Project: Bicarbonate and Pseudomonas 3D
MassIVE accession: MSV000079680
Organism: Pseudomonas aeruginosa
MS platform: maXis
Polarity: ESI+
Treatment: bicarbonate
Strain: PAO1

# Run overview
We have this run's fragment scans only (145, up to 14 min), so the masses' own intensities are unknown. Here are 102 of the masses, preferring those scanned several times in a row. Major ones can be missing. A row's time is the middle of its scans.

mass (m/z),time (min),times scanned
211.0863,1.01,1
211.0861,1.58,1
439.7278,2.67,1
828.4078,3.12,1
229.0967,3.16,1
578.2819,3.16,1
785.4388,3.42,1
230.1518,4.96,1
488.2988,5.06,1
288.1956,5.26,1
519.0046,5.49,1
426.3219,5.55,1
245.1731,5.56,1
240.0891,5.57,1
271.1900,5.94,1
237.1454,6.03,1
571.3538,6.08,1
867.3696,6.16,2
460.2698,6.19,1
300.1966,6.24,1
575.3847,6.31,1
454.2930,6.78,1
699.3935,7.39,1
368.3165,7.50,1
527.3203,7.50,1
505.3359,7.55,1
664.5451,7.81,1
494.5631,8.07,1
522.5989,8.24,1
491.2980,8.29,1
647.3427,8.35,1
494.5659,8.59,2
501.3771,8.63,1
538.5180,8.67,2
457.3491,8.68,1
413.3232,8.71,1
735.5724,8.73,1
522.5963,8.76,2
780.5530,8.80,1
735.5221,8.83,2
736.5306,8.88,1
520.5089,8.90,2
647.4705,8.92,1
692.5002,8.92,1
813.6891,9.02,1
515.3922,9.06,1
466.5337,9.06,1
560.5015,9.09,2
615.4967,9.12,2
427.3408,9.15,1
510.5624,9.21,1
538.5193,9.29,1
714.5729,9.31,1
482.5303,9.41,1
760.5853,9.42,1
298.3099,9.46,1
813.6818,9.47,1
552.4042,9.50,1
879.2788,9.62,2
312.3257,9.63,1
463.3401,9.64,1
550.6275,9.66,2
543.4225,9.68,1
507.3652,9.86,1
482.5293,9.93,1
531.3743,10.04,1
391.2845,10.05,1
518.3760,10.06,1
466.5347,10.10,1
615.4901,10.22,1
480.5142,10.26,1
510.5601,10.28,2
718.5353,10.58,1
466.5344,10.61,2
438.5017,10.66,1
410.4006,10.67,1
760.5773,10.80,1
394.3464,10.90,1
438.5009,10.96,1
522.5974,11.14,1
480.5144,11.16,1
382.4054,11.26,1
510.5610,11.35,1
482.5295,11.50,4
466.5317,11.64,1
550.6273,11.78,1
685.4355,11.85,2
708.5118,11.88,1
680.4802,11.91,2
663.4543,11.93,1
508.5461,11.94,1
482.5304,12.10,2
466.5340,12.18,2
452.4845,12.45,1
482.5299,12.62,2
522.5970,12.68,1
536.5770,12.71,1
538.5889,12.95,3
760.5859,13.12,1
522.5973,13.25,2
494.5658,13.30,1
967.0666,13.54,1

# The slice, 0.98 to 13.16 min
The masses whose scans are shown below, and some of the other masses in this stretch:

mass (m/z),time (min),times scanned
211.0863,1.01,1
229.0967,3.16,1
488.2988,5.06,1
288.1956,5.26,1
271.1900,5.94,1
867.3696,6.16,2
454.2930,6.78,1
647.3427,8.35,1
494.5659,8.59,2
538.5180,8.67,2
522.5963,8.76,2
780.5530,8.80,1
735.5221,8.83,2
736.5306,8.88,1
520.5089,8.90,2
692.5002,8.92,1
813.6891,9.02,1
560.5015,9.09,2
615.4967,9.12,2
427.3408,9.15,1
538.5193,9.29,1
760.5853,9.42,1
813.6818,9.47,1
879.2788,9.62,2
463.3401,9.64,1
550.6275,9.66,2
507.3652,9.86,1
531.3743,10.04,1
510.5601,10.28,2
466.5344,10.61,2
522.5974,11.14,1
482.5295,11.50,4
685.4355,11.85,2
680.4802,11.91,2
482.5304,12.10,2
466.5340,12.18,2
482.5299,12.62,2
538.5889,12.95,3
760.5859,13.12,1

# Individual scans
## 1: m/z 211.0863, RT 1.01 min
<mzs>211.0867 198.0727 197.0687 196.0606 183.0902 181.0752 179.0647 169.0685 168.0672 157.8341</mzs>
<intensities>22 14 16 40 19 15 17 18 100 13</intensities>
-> C13H11N2O+; most likely C13H10N2O as [M+H]+. No structure assigned.
Ranked candidates: Pyocyanin, C[n+]1c2ccccc2nc2c([O-])cccc21 as [M+H]+ (0.21); C[n+]1c2ccccc2nc2cc(O)ccc21 as [M]+ (0.10); 1-Methoxyphenazine, COc1cccc2nc3ccccc3nc12 as [M+H]+ (0.08); other (0.61)
Annotated peaks: 168.0672 C11H8N2+•; 181.0752 C12H9N2+ (loss of CH2O); 183.0902 C12H11N2+ (loss of CO); 211.0867 C13H11N2O+ (precursor)

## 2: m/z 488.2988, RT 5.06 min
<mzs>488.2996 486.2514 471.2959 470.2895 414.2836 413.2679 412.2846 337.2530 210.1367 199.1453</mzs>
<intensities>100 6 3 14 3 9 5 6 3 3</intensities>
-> [M+Na]+ of C26H43NO6: glycocholic acid, CC(CCC(=O)NCC(=O)O)C1CCC2C3C(O)CC4CC(O)CCC4(C)C3CC(O)C12C, or an isomer much like it.
Ranked candidates for C26H43NO6 [M+Na]+: glycocholic acid, CC(CCC(=O)NCC(=O)O)C1CCC2C3C(O)CC4CC(O)CCC4(C)C3CC(O)C12C (0.44); CC(CCC(=O)NCC(=O)O)C1CCC2C3(O)CCC4CC(O)CCC4(C)C3CC(O)C12C (0.09); CC(CCC(=O)NCC(=O)O)C1CCC2C3CC(O)C4CC(O)CCC4(C)C3CC(O)C12C (0.03); other (0.44)
Annotated peaks: 337.2530 C24H33O+; 470.2895 C26H41NNaO5+ (loss of H2O); 488.2996 C26H43NNaO6+ (precursor)

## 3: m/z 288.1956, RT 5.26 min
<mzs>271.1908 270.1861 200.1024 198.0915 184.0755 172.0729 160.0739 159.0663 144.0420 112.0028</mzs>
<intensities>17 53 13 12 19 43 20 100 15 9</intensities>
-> Ion formula C18H26NO2+; adduct and structure open.
Annotated peaks: 159.0663 C10H9NO+•; 270.1861 C18H24NO+ (loss of H2O)

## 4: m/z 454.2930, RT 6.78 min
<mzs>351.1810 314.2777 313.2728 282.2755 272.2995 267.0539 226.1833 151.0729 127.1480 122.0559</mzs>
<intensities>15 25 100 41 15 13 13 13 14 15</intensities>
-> [M+H]+ of LPE 16:0, C21H44NO7P (rule-based lipid annotation).
Annotated peaks: 127.1480 C9H19+; 313.2728 C19H37O3+

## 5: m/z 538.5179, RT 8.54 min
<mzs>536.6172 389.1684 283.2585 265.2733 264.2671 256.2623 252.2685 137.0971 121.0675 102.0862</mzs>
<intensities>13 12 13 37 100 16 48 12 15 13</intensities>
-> Lipid: Cer 18:1;O2/16:0 (C34H67NO3, [M+H]+).
Annotated peaks: 137.0971 C9H13O+; 252.2685 C17H34N+; 256.2623 C16H34NO+; 264.2671 C18H34N+

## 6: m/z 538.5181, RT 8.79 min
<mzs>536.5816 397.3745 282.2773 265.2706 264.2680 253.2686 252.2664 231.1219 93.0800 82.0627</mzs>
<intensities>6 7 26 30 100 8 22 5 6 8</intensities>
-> Lipid: Cer 18:1;O2/16:0 (C34H67NO3, [M+H]+). Double-bond positions are not determined.
Annotated peaks: 252.2664 C17H34N+; 264.2680 C18H34N+; 282.2773 C18H36NO+

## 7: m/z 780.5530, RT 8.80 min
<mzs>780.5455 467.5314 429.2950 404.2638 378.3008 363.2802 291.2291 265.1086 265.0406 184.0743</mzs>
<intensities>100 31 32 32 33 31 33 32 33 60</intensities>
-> phosphatidylcholine; PC 36:5; C44H78NO8P; [M+H]+. Sum composition; the individual chains are not resolved.
Annotated peaks: 291.2291 C19H31O2+; 378.3008 C23H40NO3+; 429.2950 C20H46O7P+; 780.5455 C44H79NO8P+ (precursor)

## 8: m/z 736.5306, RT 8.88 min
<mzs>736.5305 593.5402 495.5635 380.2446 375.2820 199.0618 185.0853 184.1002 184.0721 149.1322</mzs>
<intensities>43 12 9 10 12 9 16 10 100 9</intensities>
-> ether phosphatidylcholine; PC O-34:6; C42H74NO7P; [M+H]+. Only the total of carbons and double bonds is known.
Annotated peaks: 149.1322 C11H17+; 184.0721 C5H15NO4P+; 736.5305 C42H75NO7P+ (precursor)

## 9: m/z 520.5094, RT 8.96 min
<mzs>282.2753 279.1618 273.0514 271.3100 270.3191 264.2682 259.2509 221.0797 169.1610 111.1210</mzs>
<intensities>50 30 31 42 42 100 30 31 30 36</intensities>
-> [M+H-H2O]+ of Cer 18:1;O2/16:0, C34H67NO3 (rule-based lipid annotation). Double-bond positions are not determined.
Annotated peaks: 264.2682 C18H34N+

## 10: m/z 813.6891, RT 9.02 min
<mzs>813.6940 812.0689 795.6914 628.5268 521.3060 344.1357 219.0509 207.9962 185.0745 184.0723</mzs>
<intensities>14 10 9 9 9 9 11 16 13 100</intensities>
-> sphingomyelin; SM 42:2;O2; C47H93N2O6P; [M+H]+. Only the total of carbons and double bonds is known.
Annotated peaks: 184.0723 C5H15NO4P+; 219.0509 C7H12N2O4P+

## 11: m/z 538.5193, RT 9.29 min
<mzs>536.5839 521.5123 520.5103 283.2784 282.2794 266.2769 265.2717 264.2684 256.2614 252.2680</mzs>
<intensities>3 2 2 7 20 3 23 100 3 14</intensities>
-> Cer 18:1;O2/16:0, C34H67NO3, [M+H]+; ceramide by its class-specific fragments. Double-bond positions are not determined.
Annotated peaks: 252.2680 C17H34N+; 264.2684 C18H34N+; 282.2794 C18H36NO+

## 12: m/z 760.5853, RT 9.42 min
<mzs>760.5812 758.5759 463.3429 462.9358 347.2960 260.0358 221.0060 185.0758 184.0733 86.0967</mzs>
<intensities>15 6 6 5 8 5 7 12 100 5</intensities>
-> Fragments are those of a phosphatidylcholine. Mass fits PC 34:1, C42H82NO8P, as [M+H]+.
Annotated peaks: 86.0967 C5H12N+; 184.0733 C5H15NO4P+; 347.2960 C23H39O2+

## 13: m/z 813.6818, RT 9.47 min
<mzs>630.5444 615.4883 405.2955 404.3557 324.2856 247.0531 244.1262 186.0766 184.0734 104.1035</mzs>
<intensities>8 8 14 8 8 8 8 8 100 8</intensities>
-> Level 3: SM 42:2;O2 | C47H93N2O6P | [M+H]+. Sum composition; the individual chains are not resolved.
Annotated peaks: 184.0734 C5H15NO4P+; 615.4883 C34H68N2O5P+

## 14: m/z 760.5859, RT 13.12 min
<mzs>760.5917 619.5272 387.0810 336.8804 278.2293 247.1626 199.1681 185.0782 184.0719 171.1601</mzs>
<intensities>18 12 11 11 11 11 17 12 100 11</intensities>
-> phosphatidylcholine; PC 34:1; C42H82NO8P; [M+H]+.
Annotated peaks: 184.0719 C5H15NO4P+; 199.1681 C12H23O2+; 619.5272 C39H71O5+; 760.5917 C42H83NO8P+ (precursor)

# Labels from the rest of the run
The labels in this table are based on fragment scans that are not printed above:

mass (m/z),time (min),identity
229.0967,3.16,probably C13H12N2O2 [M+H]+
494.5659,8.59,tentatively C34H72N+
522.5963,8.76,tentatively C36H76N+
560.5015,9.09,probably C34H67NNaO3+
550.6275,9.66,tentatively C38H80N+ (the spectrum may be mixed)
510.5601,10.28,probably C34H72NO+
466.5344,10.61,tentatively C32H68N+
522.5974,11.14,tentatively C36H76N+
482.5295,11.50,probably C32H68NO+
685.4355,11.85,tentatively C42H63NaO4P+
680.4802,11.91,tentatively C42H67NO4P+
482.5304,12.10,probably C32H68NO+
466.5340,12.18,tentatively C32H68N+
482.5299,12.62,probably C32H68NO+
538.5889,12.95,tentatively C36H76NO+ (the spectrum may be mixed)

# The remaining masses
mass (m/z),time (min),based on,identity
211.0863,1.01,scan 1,probably C13H10N2O [M+H]+
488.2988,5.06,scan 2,"glycocholic acid or an isomer, C26H43NO6 [M+Na]+"
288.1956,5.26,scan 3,C18H26NO2+
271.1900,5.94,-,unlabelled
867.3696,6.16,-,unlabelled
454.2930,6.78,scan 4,"LPE 16:0, C21H44NO7P [M+H]+"
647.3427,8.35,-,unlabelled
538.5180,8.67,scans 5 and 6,"Cer 18:1;O2/16:0, C34H67NO3 [M+H]+"
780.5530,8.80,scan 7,"PC 36:5, C44H78NO8P [M+H]+"
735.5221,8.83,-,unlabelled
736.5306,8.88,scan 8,"PC O-34:6, C42H74NO7P [M+H]+"
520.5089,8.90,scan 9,"Cer 18:1;O2/16:0, C34H67NO3 [M+H-H2O]+"
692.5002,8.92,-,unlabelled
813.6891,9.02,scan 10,"SM 42:2;O2, C47H93N2O6P [M+H]+"
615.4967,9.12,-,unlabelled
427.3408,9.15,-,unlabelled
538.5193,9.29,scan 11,"Cer 18:1;O2/16:0, C34H67NO3 [M+H]+"
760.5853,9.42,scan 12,"PC 34:1, C42H82NO8P [M+H]+"
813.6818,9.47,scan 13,"SM 42:2;O2, C47H93N2O6P [M+H]+"
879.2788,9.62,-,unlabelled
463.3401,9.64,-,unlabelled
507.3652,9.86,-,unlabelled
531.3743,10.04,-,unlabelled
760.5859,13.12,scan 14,"PC 34:1, C42H82NO8P [M+H]+"